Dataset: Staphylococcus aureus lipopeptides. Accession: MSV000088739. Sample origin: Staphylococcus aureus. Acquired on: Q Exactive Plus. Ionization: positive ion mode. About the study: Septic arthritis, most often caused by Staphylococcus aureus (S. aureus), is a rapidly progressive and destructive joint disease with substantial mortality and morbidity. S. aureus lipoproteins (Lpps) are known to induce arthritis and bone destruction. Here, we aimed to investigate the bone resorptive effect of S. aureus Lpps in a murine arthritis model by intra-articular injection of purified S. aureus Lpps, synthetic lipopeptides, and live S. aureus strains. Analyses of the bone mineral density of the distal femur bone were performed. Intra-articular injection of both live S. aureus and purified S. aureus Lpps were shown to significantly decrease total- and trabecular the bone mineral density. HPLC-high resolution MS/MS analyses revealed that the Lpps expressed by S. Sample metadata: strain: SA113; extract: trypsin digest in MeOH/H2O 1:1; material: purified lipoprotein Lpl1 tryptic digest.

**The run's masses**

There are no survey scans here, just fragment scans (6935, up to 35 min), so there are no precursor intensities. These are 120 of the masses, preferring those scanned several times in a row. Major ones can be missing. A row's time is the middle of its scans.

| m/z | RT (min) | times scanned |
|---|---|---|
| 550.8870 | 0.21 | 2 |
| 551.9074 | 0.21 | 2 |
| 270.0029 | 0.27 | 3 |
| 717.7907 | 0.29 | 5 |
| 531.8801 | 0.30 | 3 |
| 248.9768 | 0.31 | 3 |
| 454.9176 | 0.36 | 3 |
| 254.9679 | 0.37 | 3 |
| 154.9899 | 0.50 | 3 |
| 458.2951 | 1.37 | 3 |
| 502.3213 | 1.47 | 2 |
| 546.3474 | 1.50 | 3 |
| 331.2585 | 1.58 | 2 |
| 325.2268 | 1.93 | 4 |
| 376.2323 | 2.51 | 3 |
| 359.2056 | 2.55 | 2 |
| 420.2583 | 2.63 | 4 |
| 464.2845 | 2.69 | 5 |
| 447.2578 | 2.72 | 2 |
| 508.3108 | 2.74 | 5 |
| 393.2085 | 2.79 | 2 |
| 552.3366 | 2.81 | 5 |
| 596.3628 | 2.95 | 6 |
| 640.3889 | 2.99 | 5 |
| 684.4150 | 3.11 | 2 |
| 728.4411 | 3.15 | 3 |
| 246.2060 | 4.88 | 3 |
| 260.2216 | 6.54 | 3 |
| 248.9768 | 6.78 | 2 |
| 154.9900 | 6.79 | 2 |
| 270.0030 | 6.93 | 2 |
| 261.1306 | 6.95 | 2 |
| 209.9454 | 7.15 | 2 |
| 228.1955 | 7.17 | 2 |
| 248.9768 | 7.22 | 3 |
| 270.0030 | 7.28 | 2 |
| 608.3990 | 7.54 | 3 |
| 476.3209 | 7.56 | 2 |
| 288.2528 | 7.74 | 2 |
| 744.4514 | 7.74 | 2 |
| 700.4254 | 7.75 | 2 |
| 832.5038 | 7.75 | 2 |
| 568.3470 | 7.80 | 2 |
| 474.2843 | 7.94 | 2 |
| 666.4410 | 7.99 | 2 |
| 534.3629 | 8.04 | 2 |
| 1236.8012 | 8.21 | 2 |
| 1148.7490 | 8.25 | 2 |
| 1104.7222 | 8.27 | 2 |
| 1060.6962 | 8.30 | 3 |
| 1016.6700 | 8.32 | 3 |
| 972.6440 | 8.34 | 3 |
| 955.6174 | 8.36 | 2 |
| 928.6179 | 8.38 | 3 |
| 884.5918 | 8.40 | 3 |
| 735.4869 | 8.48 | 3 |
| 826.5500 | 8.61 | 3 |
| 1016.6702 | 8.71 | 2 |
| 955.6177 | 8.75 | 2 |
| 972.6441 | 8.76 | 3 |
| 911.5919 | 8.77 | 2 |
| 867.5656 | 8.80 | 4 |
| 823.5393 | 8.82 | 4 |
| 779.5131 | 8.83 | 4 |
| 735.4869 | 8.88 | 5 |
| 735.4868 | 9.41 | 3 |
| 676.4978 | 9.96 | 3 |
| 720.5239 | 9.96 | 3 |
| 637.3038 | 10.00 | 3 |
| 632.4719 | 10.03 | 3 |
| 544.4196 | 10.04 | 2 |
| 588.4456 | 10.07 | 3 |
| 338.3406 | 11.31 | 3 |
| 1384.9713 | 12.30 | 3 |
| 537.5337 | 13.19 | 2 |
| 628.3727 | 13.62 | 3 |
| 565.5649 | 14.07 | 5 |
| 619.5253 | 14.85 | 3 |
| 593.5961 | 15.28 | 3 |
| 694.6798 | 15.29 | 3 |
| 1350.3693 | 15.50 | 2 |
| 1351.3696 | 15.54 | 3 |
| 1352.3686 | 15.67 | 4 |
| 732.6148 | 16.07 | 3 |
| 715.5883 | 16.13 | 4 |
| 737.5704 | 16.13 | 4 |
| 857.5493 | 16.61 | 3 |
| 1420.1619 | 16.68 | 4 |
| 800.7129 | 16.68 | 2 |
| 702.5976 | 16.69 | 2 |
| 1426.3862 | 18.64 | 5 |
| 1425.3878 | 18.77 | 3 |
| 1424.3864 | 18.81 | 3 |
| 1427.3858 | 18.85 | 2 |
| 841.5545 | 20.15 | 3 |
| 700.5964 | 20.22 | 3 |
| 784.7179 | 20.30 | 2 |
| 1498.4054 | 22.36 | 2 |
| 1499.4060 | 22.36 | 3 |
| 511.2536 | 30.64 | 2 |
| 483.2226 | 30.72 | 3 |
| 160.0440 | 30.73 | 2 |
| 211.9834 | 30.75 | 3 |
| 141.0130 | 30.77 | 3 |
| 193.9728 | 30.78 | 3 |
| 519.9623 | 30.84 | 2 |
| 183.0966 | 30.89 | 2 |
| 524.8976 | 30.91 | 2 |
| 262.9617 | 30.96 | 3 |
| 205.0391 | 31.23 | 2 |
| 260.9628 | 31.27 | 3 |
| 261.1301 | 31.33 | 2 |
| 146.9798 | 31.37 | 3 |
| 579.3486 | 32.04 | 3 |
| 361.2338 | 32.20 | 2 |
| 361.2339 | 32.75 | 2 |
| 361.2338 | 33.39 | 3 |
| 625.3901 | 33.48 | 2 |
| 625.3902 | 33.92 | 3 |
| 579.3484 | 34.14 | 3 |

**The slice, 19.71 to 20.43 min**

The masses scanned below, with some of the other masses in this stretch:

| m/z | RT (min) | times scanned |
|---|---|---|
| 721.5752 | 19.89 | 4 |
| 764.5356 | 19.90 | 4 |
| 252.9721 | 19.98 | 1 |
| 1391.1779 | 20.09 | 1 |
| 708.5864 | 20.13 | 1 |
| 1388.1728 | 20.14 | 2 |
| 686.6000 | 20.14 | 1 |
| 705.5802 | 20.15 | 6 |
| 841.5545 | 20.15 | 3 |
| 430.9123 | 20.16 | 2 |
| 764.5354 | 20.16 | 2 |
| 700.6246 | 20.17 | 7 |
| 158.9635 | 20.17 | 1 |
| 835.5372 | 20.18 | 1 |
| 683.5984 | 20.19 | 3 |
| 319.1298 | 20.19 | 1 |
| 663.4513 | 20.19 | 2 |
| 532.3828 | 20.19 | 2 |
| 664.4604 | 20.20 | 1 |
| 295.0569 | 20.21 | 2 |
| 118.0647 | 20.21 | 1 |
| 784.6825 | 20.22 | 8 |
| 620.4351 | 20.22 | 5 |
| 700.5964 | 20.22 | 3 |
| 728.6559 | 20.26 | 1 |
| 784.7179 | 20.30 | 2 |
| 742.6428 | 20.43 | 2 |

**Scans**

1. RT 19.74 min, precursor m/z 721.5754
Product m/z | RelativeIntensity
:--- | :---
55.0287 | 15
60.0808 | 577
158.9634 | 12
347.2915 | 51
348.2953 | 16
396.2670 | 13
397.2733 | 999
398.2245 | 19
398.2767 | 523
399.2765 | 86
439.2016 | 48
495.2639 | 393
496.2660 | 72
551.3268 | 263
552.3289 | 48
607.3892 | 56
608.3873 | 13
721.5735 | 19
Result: Tentative composition C42H82NaO5S+. This ion alone may not settle the call. Some main peaks are unassigned, so the spectrum may be mixed.

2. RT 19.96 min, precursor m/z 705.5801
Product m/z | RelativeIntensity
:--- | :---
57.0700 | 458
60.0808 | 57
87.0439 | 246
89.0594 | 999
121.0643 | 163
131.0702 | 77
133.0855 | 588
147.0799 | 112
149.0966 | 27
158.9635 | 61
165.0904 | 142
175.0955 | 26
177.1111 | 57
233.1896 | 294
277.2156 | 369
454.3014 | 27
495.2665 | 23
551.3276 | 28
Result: By mass alone: 133.0855 C6H13O3+, 131.0702 C6H11O3+, 121.0643 C8H9O+, 89.0594 C4H9O2+, 87.0439 C4H7O2+, 60.0808 C3H10N+, 57.0700 C4H9+. Often a marker: 133.0855 (polyethylene glycol unit), 89.0594 (polyethylene glycol unit); isomers are possible.

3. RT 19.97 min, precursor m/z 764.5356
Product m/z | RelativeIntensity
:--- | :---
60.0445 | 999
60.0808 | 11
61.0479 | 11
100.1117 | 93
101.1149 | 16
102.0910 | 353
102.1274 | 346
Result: By mass alone: 102.1274 C6H16N+, 102.0910 C5H12NO+, 100.1117 C6H14N+, 60.0445 C2H6NO+.

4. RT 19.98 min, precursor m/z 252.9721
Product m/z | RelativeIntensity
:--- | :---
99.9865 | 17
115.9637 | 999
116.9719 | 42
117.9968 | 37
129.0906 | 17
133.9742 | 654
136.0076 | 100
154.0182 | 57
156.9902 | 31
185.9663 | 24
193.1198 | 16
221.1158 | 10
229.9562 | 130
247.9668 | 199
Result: Likely inorganic or metal-containing ion. (p = 0.80)

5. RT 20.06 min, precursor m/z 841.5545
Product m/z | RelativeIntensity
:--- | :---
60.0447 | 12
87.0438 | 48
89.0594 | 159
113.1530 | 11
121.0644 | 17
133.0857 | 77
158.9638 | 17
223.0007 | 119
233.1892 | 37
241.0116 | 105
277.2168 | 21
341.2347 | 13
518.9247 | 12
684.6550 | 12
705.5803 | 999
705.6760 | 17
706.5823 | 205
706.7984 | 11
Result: By mass alone: 133.0857 C6H13O3+, 89.0594 C4H9O2+. Often a marker: 89.0594 (polyethylene glycol unit); isomers are possible.

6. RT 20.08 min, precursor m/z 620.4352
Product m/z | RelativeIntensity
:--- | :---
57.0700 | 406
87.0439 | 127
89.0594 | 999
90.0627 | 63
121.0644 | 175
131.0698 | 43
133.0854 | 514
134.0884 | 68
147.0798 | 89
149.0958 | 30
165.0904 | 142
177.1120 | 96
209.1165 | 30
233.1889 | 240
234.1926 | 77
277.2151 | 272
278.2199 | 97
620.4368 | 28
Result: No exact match. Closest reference: Nonoxynol-9, CCCCCCCCCc1ccc(OCCOCCOCCOCCOCCOCCOCCOCCOCCO)cc1 ([M+NH4]+ 634.4525), shifted by -14.0157 (-CH2). Ion C32H62NO10+, neutral C32H58O10. Suggests one CH2 fewer (demethylated form or lower homolog). The link is tentative.
Peak formulas, by exact mass:
- 57.0700 = C4H9+
- 87.0439 = C4H7O2+
- 89.0594 = C4H9O2+
- 121.0644 = C8H9O+
- 131.0698 = C6H11O3+
- 133.0854 = C6H13O3+
- 147.0798 = C10H11O+
- 149.0958 = C10H13O+
- 165.0904 = C10H13O2+
- 177.1120 = C8H17O4+
- 209.1165 = C12H17O3+
- 233.1889 = C16H25O+
- 277.2151 = C18H29O2+
- 620.4368 = C32H62NO10+ (precursor)

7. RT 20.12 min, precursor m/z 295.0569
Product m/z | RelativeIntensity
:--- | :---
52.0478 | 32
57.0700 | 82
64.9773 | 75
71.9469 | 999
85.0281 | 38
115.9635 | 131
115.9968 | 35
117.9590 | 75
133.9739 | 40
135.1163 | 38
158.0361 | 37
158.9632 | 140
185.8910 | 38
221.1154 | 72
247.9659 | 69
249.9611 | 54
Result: Likely inorganic or metal-containing ion. (p = 0.80)

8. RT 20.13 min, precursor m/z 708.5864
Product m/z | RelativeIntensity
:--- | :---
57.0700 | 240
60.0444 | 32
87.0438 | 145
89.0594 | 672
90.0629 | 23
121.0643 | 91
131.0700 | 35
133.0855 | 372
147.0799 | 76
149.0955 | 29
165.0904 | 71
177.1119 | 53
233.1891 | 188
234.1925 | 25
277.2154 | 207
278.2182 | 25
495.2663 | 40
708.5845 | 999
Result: By mass alone: 133.0855 C6H13O3+, 131.0700 C6H11O3+, 121.0643 C8H9O+, 89.0594 C4H9O2+, 87.0438 C4H7O2+, 57.0700 C4H9+. Often a marker: 133.0855 (polyethylene glycol unit), 89.0594 (polyethylene glycol unit); isomers are possible.

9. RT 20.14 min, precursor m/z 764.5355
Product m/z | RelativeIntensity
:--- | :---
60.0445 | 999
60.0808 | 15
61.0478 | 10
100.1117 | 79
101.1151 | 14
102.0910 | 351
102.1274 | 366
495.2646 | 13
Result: By mass alone: 102.1274 C6H16N+, 102.0910 C5H12NO+, 100.1117 C6H14N+, 60.0445 C2H6NO+.

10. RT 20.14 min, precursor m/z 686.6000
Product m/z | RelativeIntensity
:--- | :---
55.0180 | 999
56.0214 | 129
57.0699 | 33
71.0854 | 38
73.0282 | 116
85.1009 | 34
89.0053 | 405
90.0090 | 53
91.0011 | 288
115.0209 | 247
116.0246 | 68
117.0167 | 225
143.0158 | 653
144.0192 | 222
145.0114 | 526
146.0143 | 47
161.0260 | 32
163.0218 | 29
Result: By mass alone: 73.0282 C3H5O2+, 55.0180 C3H3O+.

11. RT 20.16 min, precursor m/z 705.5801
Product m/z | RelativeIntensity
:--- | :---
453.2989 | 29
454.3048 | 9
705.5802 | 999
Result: Tentative composition C42H82NaO4S+. (p = 0.54).
Peak formulas, by exact mass:
- 453.2989 = C24H46NaO4S+
- 705.5802 = C42H82NaO4S+ (precursor)
Possible structures for C42H82O4S [M+Na]+ (probability):
- octadecyl 3-(3-octadecoxy-3-oxopropyl)sulfanylpropanoate, CCCCCCCCCCCCCCCCCCOC(=O)CCSCCC(=O)OCCCCCCCCCCCCCCCCCC, p=0.41
- other, p=0.59

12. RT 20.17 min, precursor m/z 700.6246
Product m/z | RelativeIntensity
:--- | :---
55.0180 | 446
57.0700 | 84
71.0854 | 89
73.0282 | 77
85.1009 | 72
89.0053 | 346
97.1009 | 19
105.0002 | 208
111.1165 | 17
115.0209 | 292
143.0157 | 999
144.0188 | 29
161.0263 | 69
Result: By mass alone: 85.1009 C6H13+, 73.0282 C3H5O2+, 71.0854 C5H11+, 57.0700 C4H9+, 55.0180 C3H3O+. Ranked ion formulas (unconfirmed): C42H86NO4S+, score 0.30.

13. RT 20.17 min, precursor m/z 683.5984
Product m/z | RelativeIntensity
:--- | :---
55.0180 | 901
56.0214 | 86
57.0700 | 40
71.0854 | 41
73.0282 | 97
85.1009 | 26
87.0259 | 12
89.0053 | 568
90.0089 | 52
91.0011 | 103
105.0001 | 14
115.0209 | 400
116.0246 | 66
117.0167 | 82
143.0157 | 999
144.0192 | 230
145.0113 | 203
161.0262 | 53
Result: By mass alone: 73.0282 C3H5O2+, 55.0180 C3H3O+.

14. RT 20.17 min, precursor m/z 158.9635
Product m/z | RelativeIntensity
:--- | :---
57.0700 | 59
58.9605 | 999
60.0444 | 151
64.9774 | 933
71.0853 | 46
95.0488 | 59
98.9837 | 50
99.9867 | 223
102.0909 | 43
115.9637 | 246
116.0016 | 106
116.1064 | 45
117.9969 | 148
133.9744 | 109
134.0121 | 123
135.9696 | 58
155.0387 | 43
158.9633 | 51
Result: No confident match or formula.

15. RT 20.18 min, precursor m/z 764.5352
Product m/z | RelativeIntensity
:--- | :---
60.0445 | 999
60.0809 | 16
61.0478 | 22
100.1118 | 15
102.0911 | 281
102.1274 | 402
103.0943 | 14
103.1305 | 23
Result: By mass alone: 102.1274 C6H16N+, 102.0911 C5H12NO+, 60.0445 C2H6NO+.

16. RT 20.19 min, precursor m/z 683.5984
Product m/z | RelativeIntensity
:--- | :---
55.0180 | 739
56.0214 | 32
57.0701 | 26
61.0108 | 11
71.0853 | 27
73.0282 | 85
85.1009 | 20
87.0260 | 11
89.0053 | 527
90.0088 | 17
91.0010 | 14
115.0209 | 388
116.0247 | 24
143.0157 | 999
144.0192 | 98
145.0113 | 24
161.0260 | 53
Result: By mass alone: 73.0282 C3H5O2+, 55.0180 C3H3O+. Ranked ion formulas (unconfirmed): C42H83O4S+, score 0.11.

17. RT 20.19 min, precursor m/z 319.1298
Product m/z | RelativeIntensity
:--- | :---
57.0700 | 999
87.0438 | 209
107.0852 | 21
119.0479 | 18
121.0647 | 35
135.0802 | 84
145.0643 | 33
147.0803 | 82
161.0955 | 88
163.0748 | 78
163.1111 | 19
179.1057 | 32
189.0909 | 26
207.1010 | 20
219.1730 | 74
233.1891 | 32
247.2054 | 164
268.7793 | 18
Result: Ranked ion formulas (unconfirmed): C14H24O6P+, score 0.57. Top candidate: [M+H]+ of C14H23O6P. Assuming C14H24O6P+: peaks explained: 163.0748 C10H11O2+, 161.0955 C11H13O+, 147.0803 C10H11O+, 135.0802 C9H11O+, 87.0438 C4H7O2+, 57.0700 C4H9+.

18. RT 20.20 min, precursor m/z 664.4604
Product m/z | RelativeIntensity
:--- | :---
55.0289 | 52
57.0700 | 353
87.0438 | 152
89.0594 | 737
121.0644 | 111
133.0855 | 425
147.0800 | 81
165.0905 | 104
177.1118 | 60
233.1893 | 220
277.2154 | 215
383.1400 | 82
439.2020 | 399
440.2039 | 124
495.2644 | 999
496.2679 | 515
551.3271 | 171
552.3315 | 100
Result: Tentative composition C34H66NO11+. (p = 0.79).
Peak formulas, by exact mass:
- 57.0700 = C4H9+
- 87.0438 = C4H7O2+
- 89.0594 = C4H9O2+
- 121.0644 = C8H9O+
- 133.0855 = C6H13O3+
- 147.0800 = C10H11O+
- 165.0905 = C10H13O2+
- 177.1118 = C8H17O4+
- 233.1893 = C16H25O+
- 277.2154 = C18H29O2+

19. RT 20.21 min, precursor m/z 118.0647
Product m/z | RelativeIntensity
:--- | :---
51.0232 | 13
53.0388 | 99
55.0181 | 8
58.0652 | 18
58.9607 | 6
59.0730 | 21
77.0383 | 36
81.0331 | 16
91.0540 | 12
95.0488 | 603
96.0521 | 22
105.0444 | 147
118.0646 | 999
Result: Tentative composition C8H8N+.

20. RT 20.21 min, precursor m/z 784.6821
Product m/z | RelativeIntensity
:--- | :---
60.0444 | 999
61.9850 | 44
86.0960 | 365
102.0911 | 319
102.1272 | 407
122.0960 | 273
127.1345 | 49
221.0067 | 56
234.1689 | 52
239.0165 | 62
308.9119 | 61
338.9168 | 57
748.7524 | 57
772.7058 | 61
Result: By mass alone: 122.0960 C8H12N+, 102.1272 C6H16N+, 102.0911 C5H12NO+, 86.0960 C5H12N+, 60.0444 C2H6NO+. Often a marker: 86.0960 (leucine or isoleucine immonium); isomers are possible.

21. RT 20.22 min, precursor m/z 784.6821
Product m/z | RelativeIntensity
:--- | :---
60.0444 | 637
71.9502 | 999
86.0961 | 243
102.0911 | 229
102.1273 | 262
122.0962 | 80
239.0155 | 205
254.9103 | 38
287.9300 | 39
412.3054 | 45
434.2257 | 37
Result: By mass alone: 122.0962 C8H12N+, 102.1273 C6H16N+, 102.0911 C5H12NO+, 86.0961 C5H12N+, 60.0444 C2H6NO+. Often a marker: 86.0961 (leucine or isoleucine immonium); isomers are possible.

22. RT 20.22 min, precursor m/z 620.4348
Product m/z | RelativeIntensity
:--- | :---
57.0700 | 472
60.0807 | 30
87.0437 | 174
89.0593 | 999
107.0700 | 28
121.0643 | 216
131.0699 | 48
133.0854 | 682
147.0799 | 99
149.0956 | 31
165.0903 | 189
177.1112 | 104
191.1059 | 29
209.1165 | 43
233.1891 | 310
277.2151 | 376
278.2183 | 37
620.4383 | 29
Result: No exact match. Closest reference: Nonoxynol-9, CCCCCCCCCc1ccc(OCCOCCOCCOCCOCCOCCOCCOCCOCCO)cc1 ([M+NH4]+ 634.4525), shifted by -14.0157 (-CH2). Likely C32H58O10, observed as [M+NH4]+. Reads as one CH2 fewer (demethylated form or lower homolog). Treat the relationship as a lead only.
Peak formulas, by exact mass:
- 57.0700 = C4H9+
- 87.0437 = C4H7O2+
- 89.0593 = C4H9O2+
- 107.0700 = C4H11O3+
- 121.0643 = C8H9O+
- 131.0699 = C6H11O3+
- 133.0854 = C6H13O3+
- 147.0799 = C10H11O+
- 149.0956 = C10H13O+
- 165.0903 = C10H13O2+
- 177.1112 = C8H17O4+
- 191.1059 = C12H15O2+
- 209.1165 = C12H17O3+
- 233.1891 = C16H25O+
- 277.2151 = C18H29O2+
- 620.4383 = C32H62NO10+ (precursor)

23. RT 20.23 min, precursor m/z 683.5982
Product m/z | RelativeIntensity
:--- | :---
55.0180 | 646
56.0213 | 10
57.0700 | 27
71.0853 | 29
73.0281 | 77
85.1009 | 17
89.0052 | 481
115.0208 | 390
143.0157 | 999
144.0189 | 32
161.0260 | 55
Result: By mass alone: 73.0281 C3H5O2+, 55.0180 C3H3O+. Ranked ion formulas (unconfirmed): C42H83O4S+, score 0.10.

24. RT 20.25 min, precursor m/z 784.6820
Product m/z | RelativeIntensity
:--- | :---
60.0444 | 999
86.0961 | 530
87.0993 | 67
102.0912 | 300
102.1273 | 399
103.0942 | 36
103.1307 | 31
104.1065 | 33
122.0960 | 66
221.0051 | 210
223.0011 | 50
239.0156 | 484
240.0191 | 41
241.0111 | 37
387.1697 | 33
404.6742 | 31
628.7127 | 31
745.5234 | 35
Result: By mass alone: 122.0960 C8H12N+, 102.1273 C6H16N+, 102.0912 C5H12NO+, 86.0961 C5H12N+, 60.0444 C2H6NO+. Often a marker: 86.0961 (leucine or isoleucine immonium); isomers are possible.

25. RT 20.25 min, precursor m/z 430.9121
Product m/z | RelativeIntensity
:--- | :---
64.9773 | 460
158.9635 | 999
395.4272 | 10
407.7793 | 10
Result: Likely salt cluster ion. (p = 0.65)

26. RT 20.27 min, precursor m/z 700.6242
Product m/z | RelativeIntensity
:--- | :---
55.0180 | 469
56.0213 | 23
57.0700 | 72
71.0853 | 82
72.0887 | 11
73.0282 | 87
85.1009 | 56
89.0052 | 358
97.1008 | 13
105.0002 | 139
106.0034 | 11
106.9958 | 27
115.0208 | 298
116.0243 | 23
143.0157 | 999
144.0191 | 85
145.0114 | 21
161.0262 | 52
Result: By mass alone: 85.1009 C6H13+, 73.0282 C3H5O2+, 71.0853 C5H11+, 57.0700 C4H9+, 55.0180 C3H3O+.

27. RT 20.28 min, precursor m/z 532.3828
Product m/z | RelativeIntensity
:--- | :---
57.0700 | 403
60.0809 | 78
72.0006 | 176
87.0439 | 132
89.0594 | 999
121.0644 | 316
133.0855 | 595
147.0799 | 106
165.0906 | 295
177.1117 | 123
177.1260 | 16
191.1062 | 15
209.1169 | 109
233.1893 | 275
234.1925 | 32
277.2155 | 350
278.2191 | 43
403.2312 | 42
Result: Likely CC(C)(C)CC(C)(C)c1ccc(OCCOCCOCCOCCOCCOCCOCCO)cc1 (C28H50O8, [M+NH4]+). (p = 0.78).
Peak formulas, by exact mass:
- 57.0700 = C4H9+ (piece *C(C)(C)C)
- 87.0439 = C4H7O2+
- 121.0644 = C8H9O+
- 147.0799 = C10H11O+
- 165.0906 = C10H13O2+
- 209.1169 = C12H17O3+
- 233.1893 = C16H25O+ (piece *CCOc1ccc(C(C)(C)CC(C)(C)C)cc1)
- 277.2155 = C18H29O2+ (piece *CCOCCOc1ccc(C(C)(C)CC(C)(C)C)cc1)
- 403.2312 = C20H35O8+ (piece *c1ccc(OCCOCCOCCOCCOCCOCCOCCO)cc1)
Possible structures for C28H50O8 [M+NH4]+ (probability):
- CC(C)(C)CC(C)(C)c1ccc(OCCOCCOCCOCCOCCOCCOCCO)cc1, p=0.78
- other, p=0.22

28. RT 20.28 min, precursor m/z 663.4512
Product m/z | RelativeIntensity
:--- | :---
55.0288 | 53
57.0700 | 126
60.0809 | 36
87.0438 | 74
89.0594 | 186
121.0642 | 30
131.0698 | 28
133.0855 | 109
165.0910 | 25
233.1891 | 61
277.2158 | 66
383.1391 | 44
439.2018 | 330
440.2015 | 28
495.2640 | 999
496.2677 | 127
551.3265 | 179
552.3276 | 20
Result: [M+H]+ of C42H63O4P; a weak lead is Tris(2,4-di-tert-butylphenyl)phosphate, CC(C)(C)c1ccc(OP(=O)(Oc2ccc(C(C)(C)C)cc2C(C)(C)C)Oc2ccc(C(C)(C)C)cc2C(C)(C)C)c(C(C)(C)C)c1 or something close to it. (p = 0.64).
Peak formulas, by exact mass:
- 57.0700 = C4H9+
- 233.1891 = C16H25O+
- 383.1391 = C22H24O4P+
- 439.2018 = C26H32O4P+
- 495.2640 = C30H40O4P+
- 551.3265 = C34H48O4P+
Possible structures for C42H63O4P [M+H]+ (probability):
- Tris(2,4-di-tert-butylphenyl)phosphate, CC(C)(C)c1ccc(OP(=O)(Oc2ccc(C(C)(C)C)cc2C(C)(C)C)Oc2ccc(C(C)(C)C)cc2C(C)(C)C)c(C(C)(C)C)c1, p=0.45
- other, p=0.55

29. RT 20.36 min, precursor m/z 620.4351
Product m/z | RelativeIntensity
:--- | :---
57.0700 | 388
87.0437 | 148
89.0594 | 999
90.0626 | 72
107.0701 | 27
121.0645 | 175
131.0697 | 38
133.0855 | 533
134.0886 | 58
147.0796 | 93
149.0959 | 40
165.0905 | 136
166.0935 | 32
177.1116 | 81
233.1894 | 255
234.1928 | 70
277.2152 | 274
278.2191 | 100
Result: Level 3: related to the [M+NH4]+ ion of Nonoxynol-9, CCCCCCCCCc1ccc(OCCOCCOCCOCCOCCOCCOCCOCCOCCO)cc1, with -CH2 (-14.0157 Da). Formula C32H58O10, [M+NH4]+. Likely change: one CH2 fewer (demethylated form or lower homolog). The link is tentative.
Peak formulas, by exact mass:
- 57.0700 = C4H9+
- 87.0437 = C4H7O2+
- 89.0594 = C4H9O2+
- 107.0701 = C4H11O3+
- 121.0645 = C8H9O+
- 131.0697 = C6H11O3+
- 133.0855 = C6H13O3+
- 147.0796 = C10H11O+
- 149.0959 = C10H13O+
- 165.0905 = C10H13O2+
- 177.1116 = C8H17O4+
- 233.1894 = C16H25O+
- 277.2152 = C18H29O2+

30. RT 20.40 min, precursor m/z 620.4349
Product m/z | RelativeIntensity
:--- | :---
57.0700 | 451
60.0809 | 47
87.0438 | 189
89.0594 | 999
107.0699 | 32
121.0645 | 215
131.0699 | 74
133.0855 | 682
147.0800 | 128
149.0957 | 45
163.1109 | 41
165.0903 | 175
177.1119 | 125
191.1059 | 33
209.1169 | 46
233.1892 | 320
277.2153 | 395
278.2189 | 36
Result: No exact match. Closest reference: Nonoxynol-9, CCCCCCCCCc1ccc(OCCOCCOCCOCCOCCOCCOCCOCCOCCO)cc1 ([M+NH4]+ 634.4525), shifted by -14.0157 (-CH2). So [M+NH4]+ of C32H58O10. Probably one CH2 fewer (demethylated form or lower homolog); the site is not known. The formula is firmer than the structure.
Peak formulas, by exact mass:
- 57.0700 = C4H9+
- 87.0438 = C4H7O2+
- 89.0594 = C4H9O2+
- 107.0699 = C4H11O3+
- 121.0645 = C8H9O+
- 131.0699 = C6H11O3+
- 133.0855 = C6H13O3+
- 147.0800 = C10H11O+
- 149.0957 = C10H13O+
- 163.1109 = C11H15O+
- 165.0903 = C10H13O2+
- 177.1119 = C8H17O4+
- 191.1059 = C12H15O2+
- 209.1169 = C12H17O3+
- 233.1892 = C16H25O+
- 277.2153 = C18H29O2+

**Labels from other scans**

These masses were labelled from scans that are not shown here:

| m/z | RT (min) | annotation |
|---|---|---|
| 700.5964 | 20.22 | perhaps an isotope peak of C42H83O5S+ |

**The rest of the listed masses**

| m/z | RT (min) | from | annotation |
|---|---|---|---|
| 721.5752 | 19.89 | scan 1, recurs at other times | tentatively C42H82NaO5S+ (the spectrum may be mixed) (perhaps background, or a peak's tail) |
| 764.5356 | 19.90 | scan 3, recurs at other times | unlabelled (perhaps background, or a peak's tail) |
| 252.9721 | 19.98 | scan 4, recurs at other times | probably an inorganic or metal-containing ion (perhaps background, or a peak's tail) |
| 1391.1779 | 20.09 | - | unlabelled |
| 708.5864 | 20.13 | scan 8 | unlabelled |
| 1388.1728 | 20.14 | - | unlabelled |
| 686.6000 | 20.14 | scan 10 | unlabelled |
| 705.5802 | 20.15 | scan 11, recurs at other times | tentatively C42H82NaO4S+ (perhaps background, or a peak's tail) |
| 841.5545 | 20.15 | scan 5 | unlabelled |
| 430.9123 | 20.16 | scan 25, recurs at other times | probably a salt cluster ion (perhaps background, or a peak's tail) |
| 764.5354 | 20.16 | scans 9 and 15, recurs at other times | unlabelled (perhaps background, or a peak's tail) |
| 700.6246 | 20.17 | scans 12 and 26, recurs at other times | unlabelled (perhaps background, or a peak's tail) |
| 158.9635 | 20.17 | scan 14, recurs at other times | unlabelled (perhaps background, or a peak's tail) |
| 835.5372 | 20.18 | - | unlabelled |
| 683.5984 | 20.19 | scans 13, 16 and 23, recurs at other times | unlabelled (perhaps background, or a peak's tail) |
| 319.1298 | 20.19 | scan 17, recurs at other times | unlabelled (perhaps background, or a peak's tail) |
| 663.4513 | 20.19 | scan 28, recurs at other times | tentatively Tris(2,4-di-tert-butylphenyl)phosphate or an isomer, C42H63O4P [M+H]+, usually a lab contaminant (perhaps background, or a peak's tail) |
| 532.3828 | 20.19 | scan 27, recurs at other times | likely CC(C)(C)CC(C)(C)c1ccc(OCCOCCOCCOCCOCCOCCOCCO)cc1, C28H50O8 [M+NH4]+, usually a lab contaminant (perhaps background, or a peak's tail) |
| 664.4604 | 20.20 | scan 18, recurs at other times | tentatively C34H66NO11+ (perhaps background, or a peak's tail) |
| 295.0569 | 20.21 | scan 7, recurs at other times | probably an inorganic or metal-containing ion (perhaps background, or a peak's tail) |
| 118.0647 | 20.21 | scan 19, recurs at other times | tentatively C8H8N+ (perhaps background, or a peak's tail) |
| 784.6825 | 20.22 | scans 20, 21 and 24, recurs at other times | unlabelled (perhaps background, or a peak's tail) |
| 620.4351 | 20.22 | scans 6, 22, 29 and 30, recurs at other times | probably C32H58O10 [M+NH4]+ (perhaps background, or a peak's tail) |
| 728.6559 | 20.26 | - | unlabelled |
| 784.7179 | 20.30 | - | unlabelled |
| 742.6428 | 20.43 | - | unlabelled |